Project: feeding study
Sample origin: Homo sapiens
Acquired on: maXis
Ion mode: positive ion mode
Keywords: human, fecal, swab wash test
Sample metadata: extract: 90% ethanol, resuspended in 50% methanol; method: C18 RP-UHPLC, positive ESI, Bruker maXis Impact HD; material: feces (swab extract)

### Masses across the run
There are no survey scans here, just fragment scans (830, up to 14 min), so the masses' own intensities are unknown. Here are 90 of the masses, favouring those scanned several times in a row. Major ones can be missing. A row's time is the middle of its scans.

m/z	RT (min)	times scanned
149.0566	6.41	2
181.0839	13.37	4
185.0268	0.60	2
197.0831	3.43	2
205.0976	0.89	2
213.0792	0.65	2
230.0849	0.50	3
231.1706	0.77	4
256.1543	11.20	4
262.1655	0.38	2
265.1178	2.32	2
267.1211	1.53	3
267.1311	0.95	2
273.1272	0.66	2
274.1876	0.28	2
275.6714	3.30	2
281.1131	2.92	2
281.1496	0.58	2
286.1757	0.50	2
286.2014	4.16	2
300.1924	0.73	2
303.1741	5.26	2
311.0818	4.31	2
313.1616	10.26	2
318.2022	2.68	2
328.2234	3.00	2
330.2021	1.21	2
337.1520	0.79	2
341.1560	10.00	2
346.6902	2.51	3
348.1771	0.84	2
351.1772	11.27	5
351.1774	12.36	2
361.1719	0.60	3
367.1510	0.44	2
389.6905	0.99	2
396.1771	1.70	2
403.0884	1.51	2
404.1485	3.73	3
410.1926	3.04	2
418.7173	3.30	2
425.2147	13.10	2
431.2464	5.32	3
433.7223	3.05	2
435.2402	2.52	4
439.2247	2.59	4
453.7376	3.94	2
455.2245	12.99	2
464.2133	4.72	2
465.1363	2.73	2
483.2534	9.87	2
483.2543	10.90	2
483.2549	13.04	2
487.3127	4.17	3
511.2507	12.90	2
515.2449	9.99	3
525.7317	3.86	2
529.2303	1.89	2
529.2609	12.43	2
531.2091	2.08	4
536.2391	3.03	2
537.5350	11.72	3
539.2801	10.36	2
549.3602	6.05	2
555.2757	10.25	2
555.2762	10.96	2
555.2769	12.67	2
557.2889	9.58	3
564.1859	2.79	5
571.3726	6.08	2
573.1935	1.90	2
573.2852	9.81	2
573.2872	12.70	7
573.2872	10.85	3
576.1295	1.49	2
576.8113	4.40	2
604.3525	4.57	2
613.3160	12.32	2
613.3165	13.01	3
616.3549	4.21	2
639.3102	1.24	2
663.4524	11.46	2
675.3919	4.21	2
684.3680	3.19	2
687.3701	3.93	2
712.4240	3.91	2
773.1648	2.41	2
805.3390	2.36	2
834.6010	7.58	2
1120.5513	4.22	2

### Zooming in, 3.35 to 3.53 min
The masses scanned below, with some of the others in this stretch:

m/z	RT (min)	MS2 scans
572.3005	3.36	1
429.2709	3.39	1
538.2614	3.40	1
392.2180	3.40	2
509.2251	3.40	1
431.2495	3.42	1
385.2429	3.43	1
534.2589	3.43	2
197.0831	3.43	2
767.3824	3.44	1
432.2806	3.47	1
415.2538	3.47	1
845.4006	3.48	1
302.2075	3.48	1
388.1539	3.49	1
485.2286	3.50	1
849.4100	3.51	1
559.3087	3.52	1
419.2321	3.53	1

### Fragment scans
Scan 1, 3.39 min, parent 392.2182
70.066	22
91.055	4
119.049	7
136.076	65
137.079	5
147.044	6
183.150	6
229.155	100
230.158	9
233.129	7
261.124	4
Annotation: Tentatively Tyr-Pro-Ile, CCC(C)C(NC(=O)C1CCCN1C(=O)C(N)Cc1ccc(O)cc1)C(=O)O or a related isomer (C20H29N3O5, [M+H]+).
Peak assignments: m/z 70.066 C4H8N+; m/z 91.055 C7H7+; m/z 119.049 C8H7O+; m/z 136.076 C8H10NO+; m/z 147.044 C9H7O2+; m/z 183.150 C10H19N2O+; m/z 229.155 C11H21N2O3+; m/z 233.129 C13H17N2O2+
Candidates for C20H29N3O5 [M+H]+, with the chance of each: Tyr-Pro-Ile, CCC(C)C(NC(=O)C1CCCN1C(=O)C(N)Cc1ccc(O)cc1)C(=O)O (11%); other (89%)

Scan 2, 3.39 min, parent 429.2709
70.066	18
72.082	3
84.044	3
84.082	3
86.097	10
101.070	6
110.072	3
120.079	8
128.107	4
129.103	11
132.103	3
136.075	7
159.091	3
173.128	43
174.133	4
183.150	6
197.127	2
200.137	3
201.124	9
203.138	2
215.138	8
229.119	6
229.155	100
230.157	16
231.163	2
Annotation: C20H37N4O6+; most likely C20H36N4O6 as [M+H]+. No structure assigned.
Peak assignments: m/z 70.066 C4H8N+; m/z 86.097 C5H12N+; m/z 101.070 C4H9N2O+; m/z 129.103 C6H13N2O+; m/z 136.075 C8H10NO+; m/z 173.128 C8H17N2O2+; m/z 183.150 C10H19N2O+; m/z 201.124 C9H17N2O3+; m/z 215.138 C10H19N2O3+; m/z 229.119 C10H17N2O4+; m/z 229.155 C11H21N2O3+
Candidates for C20H36N4O6 [M+H]+, with the chance of each: CCC(C)C(NC(=O)C1CCCN1C(=O)C(NC(=O)C(N)C(C)O)C(C)C)C(=O)O (in silico) (7%); CC(C)CC(NC(=O)C1CCCN1C(=O)C(NC(=O)C(N)C(C)O)C(C)C)C(=O)O (in silico) (6%); other (87%)

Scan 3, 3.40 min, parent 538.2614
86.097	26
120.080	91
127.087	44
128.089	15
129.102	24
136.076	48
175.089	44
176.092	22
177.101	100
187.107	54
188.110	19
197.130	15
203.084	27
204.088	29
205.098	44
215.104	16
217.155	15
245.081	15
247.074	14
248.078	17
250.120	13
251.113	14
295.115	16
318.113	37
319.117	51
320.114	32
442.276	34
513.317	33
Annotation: Fragments with one fitting formula: 127.087 C6H11N2O+, 120.080 C8H10N+, 86.097 C5H12N+. Possible markers: 120.080 (phenylalanine immonium), 86.097 (leucine or isoleucine immonium).

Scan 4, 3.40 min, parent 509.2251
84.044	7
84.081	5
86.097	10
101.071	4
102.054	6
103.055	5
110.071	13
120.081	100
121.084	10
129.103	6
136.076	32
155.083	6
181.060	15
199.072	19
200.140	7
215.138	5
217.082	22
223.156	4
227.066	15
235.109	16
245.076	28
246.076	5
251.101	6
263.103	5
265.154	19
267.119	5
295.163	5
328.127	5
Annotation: Fragments with one fitting formula: 136.076 C8H10NO+, 129.103 C6H13N2O+, 120.081 C8H10N+, 103.055 C8H7+, 102.054 C4H8NO2+, 86.097 C5H12N+, 84.044 C4H6NO+. Possible markers: 136.076 (tyrosine immonium), 120.081 (phenylalanine immonium).

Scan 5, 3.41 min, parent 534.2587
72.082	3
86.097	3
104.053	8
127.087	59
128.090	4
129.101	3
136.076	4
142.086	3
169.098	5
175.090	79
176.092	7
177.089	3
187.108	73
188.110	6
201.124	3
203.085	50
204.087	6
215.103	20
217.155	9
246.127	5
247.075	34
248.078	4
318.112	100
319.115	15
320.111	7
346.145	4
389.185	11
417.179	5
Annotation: Tentative composition C22H40N5O8S+.
Peak assignments: m/z 104.053 C4H10NS+; m/z 127.087 C6H11N2O+; m/z 169.098 C8H13N2O2+; m/z 175.090 C7H15N2OS+; m/z 187.108 C8H15N2O3+; m/z 215.103 C9H15N2O4+; m/z 217.155 C10H21N2O3+; m/z 318.112 C12H20N3O5S+; m/z 389.185 C16H29N4O5S+; m/z 417.179 C17H29N4O6S+
Candidates for C22H39N5O8S [M+H]+, with the chance of each: CC(C)C(NC(=O)C(NC(=O)C(CC(=O)O)NC(=O)C(NC(=O)C(N)CS)C(C)C)C(C)C)C(=O)O (in silico) (13%); other (87%)

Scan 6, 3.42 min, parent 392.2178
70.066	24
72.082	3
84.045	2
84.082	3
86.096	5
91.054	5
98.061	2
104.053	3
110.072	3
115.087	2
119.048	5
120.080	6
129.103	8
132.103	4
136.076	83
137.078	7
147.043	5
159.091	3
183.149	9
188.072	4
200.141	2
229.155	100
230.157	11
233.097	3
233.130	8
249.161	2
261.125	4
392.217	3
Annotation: Tentatively Tyr-Pro-Ile, CCC(C)C(NC(=O)C1CCCN1C(=O)C(N)Cc1ccc(O)cc1)C(=O)O or a related isomer (C20H29N3O5, [M+H]+).
Peak assignments: m/z 70.066 C4H8N+; m/z 86.096 C5H12N+; m/z 91.054 C7H7+; m/z 120.080 C8H10N+; m/z 129.103 C6H13N2O+; m/z 132.103 C6H14NO2+; m/z 136.076 C8H10NO+; m/z 183.149 C10H19N2O+; m/z 229.155 C11H21N2O3+; m/z 233.130 C13H17N2O2+; m/z 261.125 C14H17N2O3+; m/z 392.217 C20H30N3O5+ precursor
Candidates for C20H29N3O5 [M+H]+, with the chance of each: Tyr-Pro-Ile, CCC(C)C(NC(=O)C1CCCN1C(=O)C(N)Cc1ccc(O)cc1)C(=O)O (11%); other (89%)

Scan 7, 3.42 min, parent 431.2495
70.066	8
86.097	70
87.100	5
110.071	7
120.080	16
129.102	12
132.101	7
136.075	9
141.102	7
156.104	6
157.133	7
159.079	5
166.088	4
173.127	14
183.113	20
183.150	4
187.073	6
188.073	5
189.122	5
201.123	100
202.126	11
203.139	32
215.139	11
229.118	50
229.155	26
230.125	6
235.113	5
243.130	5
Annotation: C19H35N4O7+; most likely C19H34N4O7 as [M+H]+. No structure assigned.
Peak assignments: m/z 70.066 C4H8N+; m/z 86.097 C5H12N+; m/z 110.071 C5H8N3+; m/z 120.080 C8H10N+; m/z 129.102 C6H13N2O+; m/z 136.075 C8H10NO+; m/z 141.102 C7H13N2O+; m/z 157.133 C8H17N2O+; m/z 183.113 C9H15N2O2+; m/z 183.150 C10H19N2O+; m/z 187.073 C7H11N2O4+; m/z 201.123 C9H17N2O3+; m/z 203.139 C9H19N2O3+; m/z 215.139 C10H19N2O3+; m/z 229.118 C10H17N2O4+; m/z 229.155 C11H21N2O3+; m/z 235.113 C17H15O+; m/z 243.130 C6H19N4O6+

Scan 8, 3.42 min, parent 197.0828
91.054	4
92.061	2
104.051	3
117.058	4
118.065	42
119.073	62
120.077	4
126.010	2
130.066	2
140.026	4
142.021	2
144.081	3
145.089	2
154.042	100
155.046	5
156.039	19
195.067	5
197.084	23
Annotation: Likely 1-(3-Chlorophenyl)piperazine, Clc1cccc(N2CCNCC2)c1 (C10H13ClN2, [M+H]+).
Peak assignments: m/z 91.054 C7H7+; m/z 118.065 C8H8N+ (loss of C2H6ClN); m/z 119.073 C8H9N+•; m/z 140.026 C7H7ClN+ (loss of C3H7N); m/z 154.042 C8H9ClN+ (loss of C2H5N); m/z 197.084 C10H14ClN2+ precursor
Candidates for C10H13ClN2 [M+H]+, with the chance of each: 1-(3-Chlorophenyl)piperazine, Clc1cccc(N2CCNCC2)c1 (79%); other (21%)

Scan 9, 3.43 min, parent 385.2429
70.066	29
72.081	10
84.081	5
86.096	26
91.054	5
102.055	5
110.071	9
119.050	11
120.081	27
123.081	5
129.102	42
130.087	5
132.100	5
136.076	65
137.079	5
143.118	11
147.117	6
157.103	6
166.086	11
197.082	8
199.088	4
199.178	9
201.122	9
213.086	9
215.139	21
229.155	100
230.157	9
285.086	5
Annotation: C18H33N4O5+; most likely C18H32N4O5 as [M+H]+. No structure assigned.
Peak assignments: m/z 70.066 C4H8N+; m/z 72.081 C4H10N+; m/z 84.081 C5H10N+; m/z 86.096 C5H12N+; m/z 91.054 C7H7+; m/z 102.055 C4H8NO2+; m/z 110.071 C5H8N3+; m/z 119.050 C8H7O+; m/z 120.081 C8H10N+; m/z 129.102 C6H13N2O+; m/z 130.087 C6H12NO2+; m/z 136.076 C8H10NO+; m/z 143.118 C7H15N2O+; m/z 147.117 C11H15+; m/z 166.086 C9H12NO2+; m/z 199.088 C12H11N2O+; m/z 201.122 C9H17N2O3+; m/z 213.086 C9H13N2O4+; m/z 215.139 C10H19N2O3+; m/z 229.155 C11H21N2O3+
Candidates for C18H32N4O5 [M+H]+, with the chance of each: CCC(C)C(NC(=O)C1CCCN1C(=O)C(NC(=O)CN)C(C)C)C(=O)O (in silico) (12%); CC(C)CC(NC(=O)C1CCCN1C(=O)C(NC(=O)CN)C(C)C)C(=O)O (in silico) (5%); other (83%)

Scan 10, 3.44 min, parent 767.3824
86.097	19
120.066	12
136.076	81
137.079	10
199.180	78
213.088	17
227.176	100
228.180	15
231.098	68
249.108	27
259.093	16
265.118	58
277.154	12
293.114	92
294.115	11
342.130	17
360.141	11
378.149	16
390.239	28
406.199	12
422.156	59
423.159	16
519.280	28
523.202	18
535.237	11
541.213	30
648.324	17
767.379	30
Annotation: C35H55N6O13+; most likely C35H54N6O13 as [M+H]+. No structure assigned.
Peak assignments: m/z 86.097 C5H12N+; m/z 120.066 C4H10NO3+; m/z 136.076 C8H10NO+; m/z 199.180 C11H23N2O+; m/z 227.176 C12H23N2O2+; m/z 277.154 C15H21N2O3+; m/z 342.130 C14H20N3O7+; m/z 390.239 C21H32N3O4+; m/z 422.156 C19H24N3O8+; m/z 648.324 C31H46N5O10+; m/z 767.379 C35H55N6O13+ precursor
Candidates for C35H54N6O13 [M+H]+, with the chance of each: CC(C)CC(NC(=O)C(CCC(=O)O)NC(=O)C(Cc1ccc(O)cc1)NC(=O)CCC(N)C(=O)O)C(=O)NC(CC(C)C)C(=O)NC(C(=O)O)C(C)O (in silico) (10%); CCC(C)C(NC(=O)C(N)CC(C)C)C(=O)NC(CCC(=O)O)C(=O)NC(C(=O)NC(Cc1ccc(O)cc1)C(=O)NC(CCC(=O)O)C(=O)O)C(C)O (in silico) (7%); other (83%)

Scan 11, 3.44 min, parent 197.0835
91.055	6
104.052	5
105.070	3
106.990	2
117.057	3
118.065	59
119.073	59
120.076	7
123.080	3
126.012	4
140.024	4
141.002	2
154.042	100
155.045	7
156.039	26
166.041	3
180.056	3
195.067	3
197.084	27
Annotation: Likely 1-(3-Chlorophenyl)piperazine, Clc1cccc(N2CCNCC2)c1 (C10H13ClN2, [M+H]+).
Peak assignments: m/z 118.065 C8H8N+ (loss of C2H6ClN); m/z 119.073 C8H9N+•; m/z 154.042 C8H9ClN+ (loss of C2H5N); m/z 197.084 C10H14ClN2+ precursor
Candidates for C10H13ClN2 [M+H]+, with the chance of each: 1-(3-Chlorophenyl)piperazine, Clc1cccc(N2CCNCC2)c1 (79%); other (21%)

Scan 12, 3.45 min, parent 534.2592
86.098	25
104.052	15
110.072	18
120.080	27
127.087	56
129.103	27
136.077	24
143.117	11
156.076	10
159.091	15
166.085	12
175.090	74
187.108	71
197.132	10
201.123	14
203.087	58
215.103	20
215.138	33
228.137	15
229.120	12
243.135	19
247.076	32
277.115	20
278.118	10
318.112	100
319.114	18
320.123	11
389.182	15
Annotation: Fragments with one fitting formula: 159.091 C10H11N2+, 136.077 C8H10NO+, 127.087 C6H11N2O+, 120.080 C8H10N+. Possible markers: 136.077 (tyrosine immonium), 120.080 (phenylalanine immonium).

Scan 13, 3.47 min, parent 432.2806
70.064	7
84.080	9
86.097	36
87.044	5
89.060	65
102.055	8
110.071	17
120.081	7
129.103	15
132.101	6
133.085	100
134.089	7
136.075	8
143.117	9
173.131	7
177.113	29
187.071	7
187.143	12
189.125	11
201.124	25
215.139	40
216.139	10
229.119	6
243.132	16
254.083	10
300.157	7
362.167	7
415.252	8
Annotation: Composition C18H42NO10+; not identified further.
Peak assignments: m/z 87.044 C4H7O2+; m/z 89.060 C4H9O2+; m/z 133.085 C6H13O3+; m/z 177.113 C8H17O4+; m/z 216.139 C14H18NO+; m/z 415.252 C18H39O10+ (loss of NH3)

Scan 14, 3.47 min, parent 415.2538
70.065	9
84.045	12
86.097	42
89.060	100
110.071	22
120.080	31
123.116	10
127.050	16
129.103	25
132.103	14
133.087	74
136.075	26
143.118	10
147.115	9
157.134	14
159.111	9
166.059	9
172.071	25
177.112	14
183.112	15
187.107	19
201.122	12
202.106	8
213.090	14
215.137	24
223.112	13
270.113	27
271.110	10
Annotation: Fragments with one fitting formula: 157.134 C8H17N2O+, 133.087 C6H13O3+, 132.103 C6H14NO2+, 129.103 C6H13N2O+, 127.050 C5H7N2O2+, 89.060 C4H9O2+, 86.097 C5H12N+, 84.045 C4H6NO+, 70.065 C4H8N+. Possible markers: 133.087 (polyethylene glycol unit), 89.060 (polyethylene glycol unit), 86.097 (leucine or isoleucine immonium).

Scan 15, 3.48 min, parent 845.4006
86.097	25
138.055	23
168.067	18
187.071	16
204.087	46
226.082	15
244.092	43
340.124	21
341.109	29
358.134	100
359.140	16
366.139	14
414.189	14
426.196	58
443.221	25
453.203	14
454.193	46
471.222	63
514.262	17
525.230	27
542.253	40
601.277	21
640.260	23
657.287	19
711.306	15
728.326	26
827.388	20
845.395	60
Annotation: Precursor loses H2O to 827.388. Fragments with one fitting formula: 86.097 C5H12N+. Possible markers: 86.097 (leucine or isoleucine immonium).

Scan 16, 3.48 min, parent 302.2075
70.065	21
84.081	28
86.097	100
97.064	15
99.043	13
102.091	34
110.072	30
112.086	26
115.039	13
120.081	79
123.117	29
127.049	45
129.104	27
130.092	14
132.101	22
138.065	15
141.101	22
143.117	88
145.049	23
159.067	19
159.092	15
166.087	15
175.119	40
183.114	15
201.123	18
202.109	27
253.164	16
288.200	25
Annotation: C14H28N3O4+; most likely C14H27N3O4 as [M+H]+. No structure assigned. A better scan would help confirm this.
Peak assignments: m/z 70.065 C4H8N+; m/z 84.081 C5H10N+; m/z 86.097 C5H12N+; m/z 102.091 C5H12NO+; m/z 112.086 C5H10N3+; m/z 115.039 C5H7O3+; m/z 120.081 C8H10N+; m/z 123.117 C9H15+; m/z 127.049 C5H7N2O2+; m/z 132.101 C6H14NO2+; m/z 143.117 C7H15N2O+; m/z 145.049 C6H9O4+; m/z 159.067 C10H9NO+•; m/z 159.092 C10H11N2+; m/z 166.087 C9H12NO2+; m/z 183.114 C9H15N2O2+; m/z 201.123 C9H17N2O3+; m/z 202.109 C12H14N2O+•

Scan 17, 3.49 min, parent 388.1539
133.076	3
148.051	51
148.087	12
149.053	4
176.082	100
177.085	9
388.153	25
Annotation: Tentatively 4'-hydroxytrazodone, O=c1n(CCCN2CCN(c3ccc(O)c(Cl)c3)CC2)nc2ccccn12 (C19H22ClN5O2, [M+H]+).
Peak assignments: m/z 148.051 C7H6N3O+; m/z 148.087 C8H10N3+; m/z 176.082 C9H10N3O+; m/z 388.153 C19H23ClN5O2+ precursor
Candidates for C19H22ClN5O2 [M+H]+, with the chance of each: 4'-hydroxytrazodone, O=c1n(CCCN2CCN(c3ccc(O)c(Cl)c3)CC2)nc2ccccn12 (63%); O=c1n(CCC[N+]2([O-])CCN(c3cccc(Cl)c3)CC2)nc2ccccn12 (4%); other (33%)

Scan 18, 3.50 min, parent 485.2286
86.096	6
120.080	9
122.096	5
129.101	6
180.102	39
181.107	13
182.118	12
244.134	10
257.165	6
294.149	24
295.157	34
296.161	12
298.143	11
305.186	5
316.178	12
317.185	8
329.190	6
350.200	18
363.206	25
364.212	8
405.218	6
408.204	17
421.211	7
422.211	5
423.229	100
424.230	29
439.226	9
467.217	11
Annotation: Precursor loses H2O to 467.217. Candidate ion formulas, none certain: C26H33N2O7+, score 0.85. The first would be C26H32N2O7 as [M+H]+. If C26H33N2O7+: assigned ions: 467.217 C26H31N2O6+, 439.226 C25H31N2O5+, 423.229 C25H31N2O4+, 421.211 C25H29N2O4+, 408.204 C21H30NO7+, 405.218 C25H29N2O3+, 363.206 C23H27N2O2+, 329.190 C24H25O+, 317.185 C18H25N2O3+, 305.186 C17H25N2O3+, 298.143 C18H20NO3+, 294.149 C19H20NO2+, 257.165 C16H21N2O+, 244.134 C15H18NO2+, 182.118 C10H16NO2+, 180.102 C10H14NO2+, 129.101 C6H13N2O+, 122.096 C8H12N+, 120.080 C8H10N+, 86.096 C5H12N+.

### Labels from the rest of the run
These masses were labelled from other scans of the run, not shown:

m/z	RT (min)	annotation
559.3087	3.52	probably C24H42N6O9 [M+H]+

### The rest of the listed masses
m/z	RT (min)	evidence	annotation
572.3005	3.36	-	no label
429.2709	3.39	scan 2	probably C20H36N4O6 [M+H]+
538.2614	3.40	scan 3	no label
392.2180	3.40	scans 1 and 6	tentatively Tyr-Pro-Ile or an isomer, C20H29N3O5 [M+H]+
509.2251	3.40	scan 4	no label
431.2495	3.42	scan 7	probably C19H34N4O7 [M+H]+
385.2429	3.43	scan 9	probably C18H32N4O5 [M+H]+
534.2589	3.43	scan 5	tentatively C22H40N5O8S+
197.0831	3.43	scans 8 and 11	likely 1-(3-Chlorophenyl)piperazine, C10H13ClN2 [M+H]+
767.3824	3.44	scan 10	probably C35H54N6O13 [M+H]+
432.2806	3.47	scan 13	C18H42NO10+, in a PEG-type series, so probably a contaminant
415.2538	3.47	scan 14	no label
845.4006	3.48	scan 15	no label
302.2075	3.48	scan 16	probably C14H27N3O4 [M+H]+
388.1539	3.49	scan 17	tentatively 4'-hydroxytrazodone, C19H22ClN5O2 [M+H]+
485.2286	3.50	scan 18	no label
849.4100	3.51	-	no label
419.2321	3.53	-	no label